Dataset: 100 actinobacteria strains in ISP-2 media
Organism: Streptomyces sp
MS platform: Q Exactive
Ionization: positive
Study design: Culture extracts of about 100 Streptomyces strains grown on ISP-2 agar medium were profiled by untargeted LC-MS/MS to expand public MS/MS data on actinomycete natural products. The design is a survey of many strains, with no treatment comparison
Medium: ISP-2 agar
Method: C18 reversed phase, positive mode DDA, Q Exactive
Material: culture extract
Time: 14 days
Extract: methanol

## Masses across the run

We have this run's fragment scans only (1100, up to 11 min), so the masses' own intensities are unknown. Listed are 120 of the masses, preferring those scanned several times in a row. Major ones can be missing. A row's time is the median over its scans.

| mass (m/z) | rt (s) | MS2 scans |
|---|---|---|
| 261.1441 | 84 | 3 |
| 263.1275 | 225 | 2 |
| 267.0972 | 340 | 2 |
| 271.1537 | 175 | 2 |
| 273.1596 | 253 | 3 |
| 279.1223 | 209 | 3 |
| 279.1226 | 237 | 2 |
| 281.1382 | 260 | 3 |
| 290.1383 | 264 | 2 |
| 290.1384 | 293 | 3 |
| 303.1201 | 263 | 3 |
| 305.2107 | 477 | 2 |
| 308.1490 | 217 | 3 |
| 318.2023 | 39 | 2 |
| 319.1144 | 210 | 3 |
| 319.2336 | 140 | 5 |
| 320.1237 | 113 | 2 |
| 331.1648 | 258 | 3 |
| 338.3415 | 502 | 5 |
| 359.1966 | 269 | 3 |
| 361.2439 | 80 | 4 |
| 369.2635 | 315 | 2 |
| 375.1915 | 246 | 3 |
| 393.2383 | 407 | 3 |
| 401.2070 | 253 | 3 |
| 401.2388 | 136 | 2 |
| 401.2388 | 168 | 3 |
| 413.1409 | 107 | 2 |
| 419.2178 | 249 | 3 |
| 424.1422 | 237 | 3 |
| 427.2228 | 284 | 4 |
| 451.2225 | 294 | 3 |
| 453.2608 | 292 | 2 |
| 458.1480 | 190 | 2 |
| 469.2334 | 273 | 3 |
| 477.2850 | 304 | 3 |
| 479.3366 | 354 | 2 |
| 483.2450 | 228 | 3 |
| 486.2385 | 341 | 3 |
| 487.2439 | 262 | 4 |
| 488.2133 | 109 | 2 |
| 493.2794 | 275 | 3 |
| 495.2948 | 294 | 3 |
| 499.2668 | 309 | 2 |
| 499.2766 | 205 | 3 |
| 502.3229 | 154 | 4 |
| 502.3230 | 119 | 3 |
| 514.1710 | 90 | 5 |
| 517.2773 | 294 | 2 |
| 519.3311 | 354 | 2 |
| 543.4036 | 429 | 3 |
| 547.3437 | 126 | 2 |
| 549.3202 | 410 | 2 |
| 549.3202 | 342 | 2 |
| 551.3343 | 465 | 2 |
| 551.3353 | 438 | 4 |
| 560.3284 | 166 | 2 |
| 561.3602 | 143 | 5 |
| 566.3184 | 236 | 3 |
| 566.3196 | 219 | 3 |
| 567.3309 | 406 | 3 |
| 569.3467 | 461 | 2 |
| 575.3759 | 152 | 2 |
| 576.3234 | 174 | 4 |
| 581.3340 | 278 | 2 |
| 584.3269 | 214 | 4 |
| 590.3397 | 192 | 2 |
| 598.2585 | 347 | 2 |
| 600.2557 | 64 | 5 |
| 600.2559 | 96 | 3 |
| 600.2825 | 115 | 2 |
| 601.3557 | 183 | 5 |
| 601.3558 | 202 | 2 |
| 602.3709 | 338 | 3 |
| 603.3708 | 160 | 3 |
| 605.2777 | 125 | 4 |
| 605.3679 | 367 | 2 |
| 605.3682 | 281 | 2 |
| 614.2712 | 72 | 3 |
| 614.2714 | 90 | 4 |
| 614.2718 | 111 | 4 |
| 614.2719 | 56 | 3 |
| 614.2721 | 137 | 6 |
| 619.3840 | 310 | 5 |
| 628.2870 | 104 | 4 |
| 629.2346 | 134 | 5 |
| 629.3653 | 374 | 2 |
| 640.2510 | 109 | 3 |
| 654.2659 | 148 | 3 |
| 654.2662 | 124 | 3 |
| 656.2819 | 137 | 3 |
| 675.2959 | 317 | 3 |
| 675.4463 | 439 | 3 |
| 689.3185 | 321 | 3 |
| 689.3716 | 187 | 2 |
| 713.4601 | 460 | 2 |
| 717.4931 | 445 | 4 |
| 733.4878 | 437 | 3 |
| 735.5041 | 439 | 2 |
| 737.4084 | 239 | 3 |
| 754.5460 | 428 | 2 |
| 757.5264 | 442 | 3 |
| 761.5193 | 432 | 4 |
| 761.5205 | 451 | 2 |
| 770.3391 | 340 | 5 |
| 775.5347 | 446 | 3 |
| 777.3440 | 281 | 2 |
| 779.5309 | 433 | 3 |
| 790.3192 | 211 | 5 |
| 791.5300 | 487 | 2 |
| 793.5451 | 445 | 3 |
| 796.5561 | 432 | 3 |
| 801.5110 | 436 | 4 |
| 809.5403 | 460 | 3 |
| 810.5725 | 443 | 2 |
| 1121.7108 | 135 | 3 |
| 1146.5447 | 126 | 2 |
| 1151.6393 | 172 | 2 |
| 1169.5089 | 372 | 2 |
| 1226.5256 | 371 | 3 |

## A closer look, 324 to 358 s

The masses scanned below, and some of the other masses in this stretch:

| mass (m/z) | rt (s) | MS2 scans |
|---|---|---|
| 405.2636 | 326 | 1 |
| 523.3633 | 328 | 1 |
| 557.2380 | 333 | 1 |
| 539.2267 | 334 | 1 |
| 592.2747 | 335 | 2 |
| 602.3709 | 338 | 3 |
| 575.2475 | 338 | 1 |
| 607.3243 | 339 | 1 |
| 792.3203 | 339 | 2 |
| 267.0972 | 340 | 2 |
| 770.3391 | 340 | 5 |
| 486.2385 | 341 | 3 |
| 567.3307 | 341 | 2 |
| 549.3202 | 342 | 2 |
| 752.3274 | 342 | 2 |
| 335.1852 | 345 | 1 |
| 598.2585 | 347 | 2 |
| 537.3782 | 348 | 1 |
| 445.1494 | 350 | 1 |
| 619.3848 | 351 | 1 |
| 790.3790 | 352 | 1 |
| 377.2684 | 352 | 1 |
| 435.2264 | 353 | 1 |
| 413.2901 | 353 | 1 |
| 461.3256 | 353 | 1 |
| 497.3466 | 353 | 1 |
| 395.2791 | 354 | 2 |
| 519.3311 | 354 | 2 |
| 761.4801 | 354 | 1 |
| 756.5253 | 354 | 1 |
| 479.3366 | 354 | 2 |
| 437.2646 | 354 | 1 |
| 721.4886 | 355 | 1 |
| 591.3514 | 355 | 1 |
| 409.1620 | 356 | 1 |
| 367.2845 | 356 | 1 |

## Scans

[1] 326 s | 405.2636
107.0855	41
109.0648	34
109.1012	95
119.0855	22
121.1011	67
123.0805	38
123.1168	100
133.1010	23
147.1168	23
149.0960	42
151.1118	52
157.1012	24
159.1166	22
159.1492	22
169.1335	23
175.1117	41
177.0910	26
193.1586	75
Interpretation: Ion formula probably C24H37O5+.
Assigned peaks: 107.0855 C8H11+; 109.0648 C7H9O+; 109.1012 C8H13+; 119.0855 C9H11+; 121.1011 C9H13+; 123.1168 C9H15+; 133.1010 C10H13+; 147.1168 C11H15+; 149.0960 C10H13O+; 151.1118 C10H15O+; 157.1012 C12H13+; 159.1166 C12H15+; 175.1117 C12H15O+; 177.0910 C11H13O2+; 193.1586 C13H21O+

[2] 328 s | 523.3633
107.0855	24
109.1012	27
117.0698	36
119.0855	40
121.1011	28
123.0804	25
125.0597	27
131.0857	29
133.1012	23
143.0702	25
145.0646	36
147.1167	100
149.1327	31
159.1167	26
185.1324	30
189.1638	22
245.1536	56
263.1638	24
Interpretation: Ion formula probably C30H51O7+.
Assigned peaks: 107.0855 C8H11+; 109.1012 C8H13+; 117.0698 C9H9+; 119.0855 C9H11+; 121.1011 C9H13+; 125.0597 C7H9O2+; 131.0857 C10H11+; 133.1012 C10H13+; 143.0702 C7H11O3+; 145.0646 C10H9O+; 147.1167 C11H15+; 149.1327 C11H17+; 159.1167 C12H15+; 185.1324 C14H17+; 189.1638 C14H21+; 245.1536 C16H21O2+; 263.1638 C16H23O3+

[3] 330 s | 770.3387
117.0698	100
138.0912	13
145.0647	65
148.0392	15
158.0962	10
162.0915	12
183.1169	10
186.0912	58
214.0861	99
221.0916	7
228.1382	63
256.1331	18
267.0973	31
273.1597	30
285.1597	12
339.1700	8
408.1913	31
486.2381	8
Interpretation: Ion formula probably C41H48N5O10+.
Assigned peaks: 117.0698 C9H9+; 138.0912 C8H12NO+; 145.0647 C10H9O+; 148.0392 C8H6NO2+; 158.0962 C11H12N+; 162.0915 C10H12NO+; 183.1169 C14H15+; 186.0912 C12H12NO+; 214.0861 C13H12NO2+; 221.0916 C11H13N2O3+; 228.1382 C15H18NO+; 256.1331 C16H18NO2+; 267.0973 C12H15N2O5+; 273.1597 C16H21N2O2+; 285.1597 C17H21N2O2+; 339.1700 C20H23N2O3+; 408.1913 C23H26N3O4+; 486.2381 C29H32N3O4+

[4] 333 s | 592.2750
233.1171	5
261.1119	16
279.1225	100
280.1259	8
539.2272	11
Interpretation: Likely formula C30H38O11 ([M+NH4]+, ion C30H42NO11+).
Assigned peaks: 233.1171 C14H17O3+; 261.1119 C15H17O4+; 279.1225 C15H19O5+; 539.2272 C30H35O9+ (loss of 2 H2O + NH3)

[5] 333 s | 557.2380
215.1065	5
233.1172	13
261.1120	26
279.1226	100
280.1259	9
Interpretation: Ion formula probably C30H37O10+.
Assigned peaks: 215.1065 C14H15O2+; 233.1172 C14H17O3+; 261.1120 C15H17O4+; 279.1226 C15H19O5+

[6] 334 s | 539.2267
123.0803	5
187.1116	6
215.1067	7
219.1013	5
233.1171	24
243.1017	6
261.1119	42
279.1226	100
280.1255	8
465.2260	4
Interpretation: Comes out with scan 4, and the two masses fit one molecule, C30H38O11, as [M+NH4]+ there and [M+H-2H2O]+ here. The ion is then C30H35O9+.
Assigned peaks: 187.1116 C13H15O+; 215.1067 C14H15O2+; 219.1013 C13H15O3+; 233.1171 C14H17O3+; 243.1017 C15H15O3+; 261.1119 C15H17O4+; 279.1226 C15H19O5+; 465.2260 C28H33O6+ (loss of C2H2O3)
Chance of each structure for C30H34O9 [M+H]+: C=C1C(=O)OC(C2=C(C)C(OC3CC(=O)C(C4OC(=O)C(=C)C4CCC(C)=O)=C3C)CC2=O)C1CCC(C)=O, p=0.13; none of these, p=0.87

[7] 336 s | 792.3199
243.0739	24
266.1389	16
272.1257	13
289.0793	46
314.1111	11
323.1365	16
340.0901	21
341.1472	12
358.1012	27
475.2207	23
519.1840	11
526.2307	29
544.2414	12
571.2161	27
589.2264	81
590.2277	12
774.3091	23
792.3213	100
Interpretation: Ion formula probably C41H47N5NaO10+. Another ion of the same compound would help confirm this.
Assigned peaks: 243.0739 C11H12N2NaO3+; 272.1257 C14H19NNaO3+; 289.0793 C12H14N2NaO5+; 314.1111 C14H17N3NaO4+; 323.1365 C17H20N2NaO3+; 340.0901 C15H15N3NaO5+; 341.1472 C17H22N2NaO4+; 358.1012 C15H17N3NaO6+; 519.1840 C25H28N4NaO7+; 589.2264 C29H34N4NaO8+; 774.3091 C41H45N5NaO9+ (loss of H2O); 792.3213 precursor

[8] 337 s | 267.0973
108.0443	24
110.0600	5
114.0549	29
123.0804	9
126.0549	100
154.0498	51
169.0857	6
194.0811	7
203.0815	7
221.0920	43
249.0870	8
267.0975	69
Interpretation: Composition C12H15N2O5+; not identified further.
Assigned peaks: 108.0443 C6H6NO+; 110.0600 C6H8NO+; 114.0549 C5H8NO2+; 126.0549 C6H8NO2+; 154.0498 C7H8NO3+; 169.0857 C9H13O3+ (loss of C3H2N2O2); 194.0811 C10H12NO3+ (loss of C2H3NO2); 203.0815 C11H11N2O2+ (loss of CH2O2 + H2O); 221.0920 C11H13N2O3+ (loss of CH2O2); 249.0870 C12H13N2O4+ (loss of H2O); 267.0975 precursor

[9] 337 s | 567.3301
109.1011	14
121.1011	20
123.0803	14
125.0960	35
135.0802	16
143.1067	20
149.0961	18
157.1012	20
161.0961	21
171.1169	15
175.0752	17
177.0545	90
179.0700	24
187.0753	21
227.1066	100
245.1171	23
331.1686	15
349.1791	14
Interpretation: Likely formula C34H46O7 ([M+H]+, ion C34H47O7+).
Assigned peaks: 109.1011 C8H13+; 121.1011 C9H13+; 125.0960 C8H13O+; 135.0802 C9H11O+; 143.1067 C8H15O2+; 149.0961 C10H13O+; 157.1012 C12H13+; 161.0961 C11H13O+; 171.1169 C13H15+; 175.0752 C11H11O2+; 177.0545 C10H9O3+; 179.0700 C10H11O3+; 187.0753 C12H11O2+; 227.1066 C15H15O2+; 245.1171 C15H17O3+; 331.1686 C23H23O2+; 349.1791 C23H25O3+

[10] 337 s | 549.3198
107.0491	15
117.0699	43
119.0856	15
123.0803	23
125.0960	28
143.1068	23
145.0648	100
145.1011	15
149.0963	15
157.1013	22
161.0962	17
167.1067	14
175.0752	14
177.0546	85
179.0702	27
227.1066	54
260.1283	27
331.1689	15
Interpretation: Elutes with scan 9, and together they fit one molecule, C34H46O7, as [M+H]+ there and [M+H-H2O]+ here. That would make the ion C34H45O6+.
Assigned peaks: 107.0491 C7H7O+; 117.0699 C9H9+; 119.0856 C9H11+; 125.0960 C8H13O+; 143.1068 C8H15O2+; 145.0648 C10H9O+; 145.1011 C11H13+; 149.0963 C10H13O+; 157.1013 C12H13+; 161.0962 C11H13O+; 167.1067 C10H15O2+; 175.0752 C11H11O2+; 177.0546 C10H9O3+; 179.0702 C10H11O3+; 227.1066 C15H15O2+; 331.1689 C23H23O2+

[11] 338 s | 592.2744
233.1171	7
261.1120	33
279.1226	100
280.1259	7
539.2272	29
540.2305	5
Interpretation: Likely formula C30H38O11 ([M+NH4]+, ion C30H42NO11+).
Assigned peaks: 233.1171 C14H17O3+; 261.1120 C15H17O4+; 279.1226 C15H19O5+; 539.2272 C30H35O9+ (loss of 2 H2O + NH3)

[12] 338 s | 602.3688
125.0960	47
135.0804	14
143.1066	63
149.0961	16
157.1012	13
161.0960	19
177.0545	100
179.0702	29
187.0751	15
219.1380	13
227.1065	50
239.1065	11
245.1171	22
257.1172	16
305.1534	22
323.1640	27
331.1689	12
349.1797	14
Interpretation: Ion formula probably C34H52NO8+. Another ion of the same compound would help confirm this.
Assigned peaks: 125.0960 C8H13O+; 135.0804 C9H11O+; 143.1066 C8H15O2+; 149.0961 C10H13O+; 157.1012 C12H13+; 161.0960 C11H13O+; 177.0545 C10H9O3+; 179.0702 C10H11O3+; 187.0751 C12H11O2+; 219.1380 C14H19O2+; 227.1065 C15H15O2+; 239.1065 C16H15O2+; 245.1171 C15H17O3+; 257.1172 C16H17O3+; 305.1534 C21H21O2+; 323.1640 C21H23O3+; 331.1689 C23H23O2+

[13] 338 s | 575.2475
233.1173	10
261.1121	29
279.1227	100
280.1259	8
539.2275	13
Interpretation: Appears at about the same time as scan 4, and together they fit one molecule, C30H38O11, as [M+NH4]+ there and [M+H]+ here. So this ion is probably C30H39O11+.
Assigned peaks: 233.1173 C14H17O3+; 261.1121 C15H17O4+; 279.1227 C15H19O5+; 539.2275 C30H35O9+ (loss of 2 H2O)

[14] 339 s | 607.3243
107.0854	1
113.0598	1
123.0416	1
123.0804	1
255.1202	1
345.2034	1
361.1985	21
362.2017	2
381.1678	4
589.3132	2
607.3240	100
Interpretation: Ion formula probably C34H48NaO8+.
Assigned peaks: 107.0854 C8H11+; 113.0598 C6H9O2+; 123.0416 C5H8NaO2+; 255.1202 C11H20NaO5+; 345.2034 C19H30NaO4+; 361.1985 C19H30NaO5+; 381.1678 C21H26NaO5+; 589.3132 C34H46NaO7+ (loss of H2O); 607.3240 precursor

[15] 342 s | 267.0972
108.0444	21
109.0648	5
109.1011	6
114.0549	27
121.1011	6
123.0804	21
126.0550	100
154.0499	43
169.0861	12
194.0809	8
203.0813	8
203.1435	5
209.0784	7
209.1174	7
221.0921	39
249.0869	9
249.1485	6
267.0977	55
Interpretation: Composition C12H15N2O5+; not identified further.
Assigned peaks: 108.0444 C6H6NO+; 109.0648 C7H9O+; 109.1011 C8H13+; 114.0549 C5H8NO2+; 121.1011 C9H13+; 126.0550 C6H8NO2+; 154.0499 C7H8NO3+; 169.0861 C9H13O3+ (loss of C3H2N2O2); 194.0809 C10H12NO3+ (loss of C2H3NO2); 203.0813 C11H11N2O2+ (loss of CH2O2 + H2O); 221.0921 C11H13N2O3+ (loss of CH2O2); 249.0869 C12H13N2O4+ (loss of H2O); 267.0977 precursor

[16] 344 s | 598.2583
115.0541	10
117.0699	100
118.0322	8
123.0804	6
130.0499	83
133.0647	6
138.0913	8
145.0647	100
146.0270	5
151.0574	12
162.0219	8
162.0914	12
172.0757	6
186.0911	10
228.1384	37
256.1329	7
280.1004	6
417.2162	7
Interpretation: Small ions: 138.0913 C8H12NO+, 130.0499 C5H8NO3+, 117.0699 C9H9+, 115.0541 C9H7+. Formula: undetermined. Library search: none.

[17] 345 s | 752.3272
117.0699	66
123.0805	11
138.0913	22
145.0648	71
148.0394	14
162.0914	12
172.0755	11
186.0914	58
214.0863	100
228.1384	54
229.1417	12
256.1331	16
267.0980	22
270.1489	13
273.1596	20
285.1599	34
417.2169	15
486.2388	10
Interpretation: Likely formula C41H45N5O9 ([M+H]+, ion C41H46N5O9+).
Assigned peaks: 117.0699 C9H9+; 138.0913 C8H12NO+; 145.0648 C10H9O+; 148.0394 C8H6NO2+; 162.0914 C10H12NO+; 172.0755 C11H10NO+; 186.0914 C12H12NO+; 214.0863 C13H12NO2+; 228.1384 C15H18NO+; 256.1331 C16H18NO2+; 267.0980 C12H15N2O5+; 270.1489 C17H20NO2+; 273.1596 C16H21N2O2+; 285.1599 C17H21N2O2+; 417.2169 C26H29N2O3+; 486.2388 C29H32N3O4+

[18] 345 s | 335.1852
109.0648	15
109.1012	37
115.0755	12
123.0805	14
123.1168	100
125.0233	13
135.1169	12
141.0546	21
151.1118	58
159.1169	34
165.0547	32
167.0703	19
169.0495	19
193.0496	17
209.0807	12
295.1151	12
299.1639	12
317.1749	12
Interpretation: Composition C19H27O5+; not identified further.
Assigned peaks: 109.0648 C7H9O+; 109.1012 C8H13+; 115.0755 C6H11O2+; 123.1168 C9H15+; 125.0233 C6H5O3+; 135.1169 C10H15+; 141.0546 C7H9O3+; 151.1118 C10H15O+; 159.1169 C12H15+; 165.0547 C9H9O3+; 167.0703 C9H11O3+; 169.0495 C8H9O4+; 193.0496 C10H9O4+; 209.0807 C11H13O4+; 299.1639 C19H23O3+ (loss of 2 H2O); 317.1749 C19H25O4+ (loss of H2O)

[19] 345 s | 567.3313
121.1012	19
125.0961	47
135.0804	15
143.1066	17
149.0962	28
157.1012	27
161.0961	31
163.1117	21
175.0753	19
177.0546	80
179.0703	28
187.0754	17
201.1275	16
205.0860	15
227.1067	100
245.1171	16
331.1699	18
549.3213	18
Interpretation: Composition C34H47O7+; not identified further.
Assigned peaks: 121.1012 C9H13+; 125.0961 C8H13O+; 135.0804 C9H11O+; 143.1066 C8H15O2+; 149.0962 C10H13O+; 157.1012 C12H13+; 161.0961 C11H13O+; 163.1117 C11H15O+; 175.0753 C11H11O2+; 177.0546 C10H9O3+; 179.0703 C10H11O3+; 187.0754 C12H11O2+; 201.1275 C14H17O+; 205.0860 C12H13O3+; 227.1067 C15H15O2+; 245.1171 C15H17O3+; 331.1699 C23H23O2+; 549.3213 C34H45O6+ (loss of H2O)

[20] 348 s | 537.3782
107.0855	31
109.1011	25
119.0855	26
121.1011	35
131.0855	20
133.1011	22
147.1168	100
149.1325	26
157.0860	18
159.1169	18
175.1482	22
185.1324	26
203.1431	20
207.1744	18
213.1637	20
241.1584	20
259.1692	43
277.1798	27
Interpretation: Ion formula probably C31H53O7+.
Assigned peaks: 107.0855 C8H11+; 109.1011 C8H13+; 119.0855 C9H11+; 121.1011 C9H13+; 131.0855 C10H11+; 133.1011 C10H13+; 147.1168 C11H15+; 149.1325 C11H17+; 157.0860 C8H13O3+; 159.1169 C12H15+; 175.1482 C13H19+; 185.1324 C14H17+; 203.1431 C14H19O+; 207.1744 C14H23O+; 213.1637 C16H21+; 241.1584 C17H21O+; 259.1692 C17H23O2+; 277.1798 C17H25O3+

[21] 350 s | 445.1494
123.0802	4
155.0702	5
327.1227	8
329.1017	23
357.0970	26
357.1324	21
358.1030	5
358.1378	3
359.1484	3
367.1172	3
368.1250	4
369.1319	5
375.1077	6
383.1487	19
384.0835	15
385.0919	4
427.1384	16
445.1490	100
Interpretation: Composition C23H25O9+; not identified further.
Assigned peaks: 155.0702 C8H11O3+; 327.1227 C19H19O5+; 329.1017 C18H17O6+; 357.0970 C19H17O7+ (loss of C4H8O2); 357.1324 C20H21O6+ (loss of C3H4O3); 359.1484 C20H23O6+ (loss of C3H2O3); 367.1172 C21H19O6+ (loss of C2H6O3); 368.1250 C21H20O6+•; 369.1319 C21H21O6+ (loss of C2H4O3); 375.1077 C19H19O8+ (loss of C4H6O); 383.1487 C22H23O6+ (loss of CH2O3); 384.0835 C20H16O8+•; 385.0919 C20H17O8+ (loss of C3H8O); 427.1384 C23H23O8+ (loss of H2O); 445.1490 precursor

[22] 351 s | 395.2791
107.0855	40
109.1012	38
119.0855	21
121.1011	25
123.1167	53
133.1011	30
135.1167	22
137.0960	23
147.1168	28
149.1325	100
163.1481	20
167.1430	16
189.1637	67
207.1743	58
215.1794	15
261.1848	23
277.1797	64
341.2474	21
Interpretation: Composition C23H39O5+; not identified further.
Assigned peaks: 107.0855 C8H11+; 109.1012 C8H13+; 119.0855 C9H11+; 121.1011 C9H13+; 123.1167 C9H15+; 133.1011 C10H13+; 135.1167 C10H15+; 137.0960 C9H13O+; 147.1168 C11H15+; 149.1325 C11H17+; 163.1481 C12H19+; 167.1430 C11H19O+; 189.1637 C14H21+; 207.1743 C14H23O+; 215.1794 C16H23+; 261.1848 C17H25O2+; 277.1797 C17H25O3+; 341.2474 C23H33O2+ (loss of 3 H2O)

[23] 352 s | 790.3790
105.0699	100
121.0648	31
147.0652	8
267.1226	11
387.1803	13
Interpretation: Ion formula probably C44H56NO12+. Another ion of the same compound would help confirm this.
Assigned peaks: 105.0699 C8H9+; 121.0648 C8H9O+; 147.0652 C6H11O4+; 267.1226 C14H19O5+; 387.1803 C22H27O6+

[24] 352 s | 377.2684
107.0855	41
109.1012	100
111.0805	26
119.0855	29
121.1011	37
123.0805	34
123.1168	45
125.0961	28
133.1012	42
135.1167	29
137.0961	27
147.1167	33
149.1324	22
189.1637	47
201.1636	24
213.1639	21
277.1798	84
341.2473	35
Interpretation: Composition C23H37O4+; not identified further.
Assigned peaks: 107.0855 C8H11+; 109.1012 C8H13+; 111.0805 C7H11O+; 119.0855 C9H11+; 121.1011 C9H13+; 123.1168 C9H15+; 125.0961 C8H13O+; 133.1012 C10H13+; 135.1167 C10H15+; 137.0961 C9H13O+; 147.1167 C11H15+; 149.1324 C11H17+; 189.1637 C14H21+; 201.1636 C15H21+; 213.1639 C16H21+; 277.1798 C17H25O3+; 341.2473 C23H33O2+ (loss of 2 H2O)

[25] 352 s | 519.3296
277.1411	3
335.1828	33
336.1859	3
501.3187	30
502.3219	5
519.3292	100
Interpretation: Precursor loses H2O to 501.3187. Candidate ion formulas, none certain: C28H48NaO7+, score 0.55; C29H44N4NaO3+, score 0.18. If right, neutral C28H48O7, [M+Na]+. If C28H48NaO7+: fragments: 501.3187 C28H46NaO6+, 335.1828 C17H28NaO5+, 277.1411 C14H22NaO4+. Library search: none.

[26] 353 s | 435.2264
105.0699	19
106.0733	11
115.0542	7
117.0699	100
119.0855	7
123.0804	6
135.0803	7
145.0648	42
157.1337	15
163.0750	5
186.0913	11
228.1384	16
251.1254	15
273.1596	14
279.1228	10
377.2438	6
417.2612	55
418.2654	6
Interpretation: Small ions: 157.1337 C8H17N2O+, 135.0803 C9H11O+, 119.0855 C9H11+, 117.0699 C9H9+, 115.0542 C9H7+, 105.0699 C8H9+. Formula: undetermined. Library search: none.

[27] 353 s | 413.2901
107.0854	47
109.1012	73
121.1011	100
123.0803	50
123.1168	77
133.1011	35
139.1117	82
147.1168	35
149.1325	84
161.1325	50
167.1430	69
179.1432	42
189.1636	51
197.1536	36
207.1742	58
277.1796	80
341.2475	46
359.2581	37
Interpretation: Ion formula probably C23H41O6+. Another ion of the same compound would help confirm this.
Assigned peaks: 107.0854 C8H11+; 109.1012 C8H13+; 121.1011 C9H13+; 123.1168 C9H15+; 133.1011 C10H13+; 139.1117 C9H15O+; 147.1168 C11H15+; 149.1325 C11H17+; 161.1325 C12H17+; 167.1430 C11H19O+; 179.1432 C12H19O+; 189.1636 C14H21+; 197.1536 C12H21O2+; 207.1742 C14H23O+; 341.2475 C23H33O2+; 359.2581 C23H35O3+ (loss of 3 H2O)

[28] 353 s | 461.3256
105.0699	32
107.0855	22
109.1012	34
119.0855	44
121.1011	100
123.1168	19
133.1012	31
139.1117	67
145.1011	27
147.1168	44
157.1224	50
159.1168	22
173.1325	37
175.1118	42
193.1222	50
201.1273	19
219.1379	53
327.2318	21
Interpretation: Composition C28H45O5+; not identified further.
Assigned peaks: 105.0699 C8H9+; 107.0855 C8H11+; 109.1012 C8H13+; 119.0855 C9H11+; 121.1011 C9H13+; 123.1168 C9H15+; 133.1012 C10H13+; 139.1117 C9H15O+; 145.1011 C11H13+; 147.1168 C11H15+; 157.1224 C9H17O2+; 159.1168 C12H15+; 173.1325 C13H17+; 175.1118 C12H15O+; 193.1222 C12H17O2+; 201.1273 C14H17O+; 219.1379 C14H19O2+; 327.2318 C22H31O2+

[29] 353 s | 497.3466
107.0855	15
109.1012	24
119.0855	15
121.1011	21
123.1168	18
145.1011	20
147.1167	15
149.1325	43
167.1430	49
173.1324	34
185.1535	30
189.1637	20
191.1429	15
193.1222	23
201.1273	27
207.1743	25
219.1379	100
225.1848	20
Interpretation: Composition C28H49O7+; not identified further. Another ion of the same compound would help confirm this.
Assigned peaks: 107.0855 C8H11+; 109.1012 C8H13+; 119.0855 C9H11+; 121.1011 C9H13+; 123.1168 C9H15+; 145.1011 C11H13+; 147.1167 C11H15+; 149.1325 C11H17+; 167.1430 C11H19O+; 173.1324 C13H17+; 185.1535 C11H21O2+; 189.1637 C14H21+; 191.1429 C13H19O+; 193.1222 C12H17O2+; 201.1273 C14H17O+; 207.1743 C14H23O+; 219.1379 C14H19O2+; 225.1848 C14H25O2+

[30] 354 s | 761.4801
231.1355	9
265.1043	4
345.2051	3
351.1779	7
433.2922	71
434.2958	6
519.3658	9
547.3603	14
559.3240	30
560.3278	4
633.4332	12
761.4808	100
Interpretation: Ion formula probably C41H70NaO11+.
Assigned peaks: 231.1355 C13H20NaO2+; 265.1043 C12H18NaO5+; 345.2051 C21H29O4+; 351.1779 C17H28NaO6+; 433.2922 C24H42NaO5+; 547.3603 C30H52NaO7+; 559.3240 C30H48NaO8+; 761.4808 precursor
Chance of each structure for C41H70O11 [M+Na]+: COC1C(C)C(C(C)C2OC3(CCC(C)(C4CCC(C)(C5OC(C6OC(C)C(C)CC6C)CC5C)O4)O3)CC(O)C2C)OC(O)(C(C)C(=O)O)C1C, p=0.20; COC1CC(CC2CCC(C)C(C(C)C(=O)O)O2)OC2(OC(C)(C3CCC(C)(C4OC(C5OC(CO)(OC)C(C)CC5C)CC4C)O3)CC2C)C1C, p=0.05; COC1C(C)C(C(C)C(=O)O)OC(C(C)C2OC3(CCC(C)(C4CCC(C)(C5OC(C6OC(C)(O)C(C)CC6C)CC5C)O4)O3)CC(O)C2C)C1C (in silico), p=0.03; COC1C(C)C(C(C)C(=O)O)OC(C(C)C2OC3(CCC(C)(C4CCC(C)(C5CC(C)C(C6OC(C)(O)C(C)CC6C)O5)O4)O3)CC(O)C2C)C1C (in silico), p=0.03; none of these, p=0.69

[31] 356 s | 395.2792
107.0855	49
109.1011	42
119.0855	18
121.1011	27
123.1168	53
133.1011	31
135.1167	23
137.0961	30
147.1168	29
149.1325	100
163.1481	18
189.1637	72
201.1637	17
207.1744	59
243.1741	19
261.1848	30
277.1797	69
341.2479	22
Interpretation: Composition C23H39O5+; not identified further.
Assigned peaks: 107.0855 C8H11+; 109.1011 C8H13+; 119.0855 C9H11+; 121.1011 C9H13+; 123.1168 C9H15+; 133.1011 C10H13+; 135.1167 C10H15+; 137.0961 C9H13O+; 147.1168 C11H15+; 149.1325 C11H17+; 163.1481 C12H19+; 189.1637 C14H21+; 201.1637 C15H21+; 207.1744 C14H23O+; 261.1848 C17H25O2+; 277.1797 C17H25O3+; 341.2479 C23H33O2+ (loss of 3 H2O)

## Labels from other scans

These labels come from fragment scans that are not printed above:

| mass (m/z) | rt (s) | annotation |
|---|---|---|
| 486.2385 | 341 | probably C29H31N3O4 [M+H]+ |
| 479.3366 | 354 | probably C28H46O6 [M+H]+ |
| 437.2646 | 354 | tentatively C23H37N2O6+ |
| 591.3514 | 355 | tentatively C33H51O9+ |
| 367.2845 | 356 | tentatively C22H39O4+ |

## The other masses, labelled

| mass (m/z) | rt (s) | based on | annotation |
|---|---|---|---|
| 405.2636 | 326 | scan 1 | tentatively C24H37O5+ |
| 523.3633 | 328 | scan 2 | tentatively C30H51O7+ |
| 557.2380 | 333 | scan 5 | tentatively C30H37O10+ |
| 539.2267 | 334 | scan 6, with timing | probably [M+H-2H2O]+ of the molecule that gives 592.2747 (C30H38O11) |
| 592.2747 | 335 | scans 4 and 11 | probably C30H38O11 [M+NH4]+ |
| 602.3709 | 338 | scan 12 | tentatively C34H52NO8+ |
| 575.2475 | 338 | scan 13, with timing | probably [M+H]+ of the molecule that gives 592.2747 (C30H38O11) |
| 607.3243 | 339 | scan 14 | tentatively C34H48NaO8+ |
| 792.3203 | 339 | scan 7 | tentatively C41H47N5NaO10+ |
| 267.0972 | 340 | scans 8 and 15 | C12H15N2O5+ |
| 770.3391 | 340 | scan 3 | tentatively C41H48N5O10+ |
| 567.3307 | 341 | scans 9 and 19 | probably C34H46O7 [M+H]+ |
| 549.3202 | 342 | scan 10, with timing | probably [M+H-H2O]+ of the molecule that gives 567.3307 (C34H46O7) |
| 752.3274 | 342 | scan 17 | probably C41H45N5O9 [M+H]+ |
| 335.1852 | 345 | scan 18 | C19H27O5+ |
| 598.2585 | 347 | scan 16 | unassigned |
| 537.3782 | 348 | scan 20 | tentatively C31H53O7+ |
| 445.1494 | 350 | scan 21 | C23H25O9+ |
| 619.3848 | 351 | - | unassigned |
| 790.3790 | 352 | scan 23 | tentatively C44H56NO12+ |
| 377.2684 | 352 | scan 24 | C23H37O4+ |
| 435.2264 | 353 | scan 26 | unassigned |
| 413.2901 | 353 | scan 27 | tentatively C23H41O6+ |
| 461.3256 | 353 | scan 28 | C28H45O5+ |
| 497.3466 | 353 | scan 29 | probably C28H49O7+ |
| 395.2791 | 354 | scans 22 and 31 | C23H39O5+ |
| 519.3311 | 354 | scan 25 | unassigned |
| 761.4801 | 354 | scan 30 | tentatively C41H70NaO11+ |
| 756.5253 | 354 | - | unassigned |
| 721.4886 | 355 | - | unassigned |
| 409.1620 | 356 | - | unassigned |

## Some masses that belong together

- At 335 s, 3 masses probably come from one molecule, C30H38O11: 592.2747 [M+NH4]+, 575.2475 [M+H]+ and 539.2267 [M+H-2H2O]+.
- At 341 s, 2 masses probably come from one molecule, C34H46O7: 567.3307 [M+H]+ and 549.3202 [M+H-H2O]+.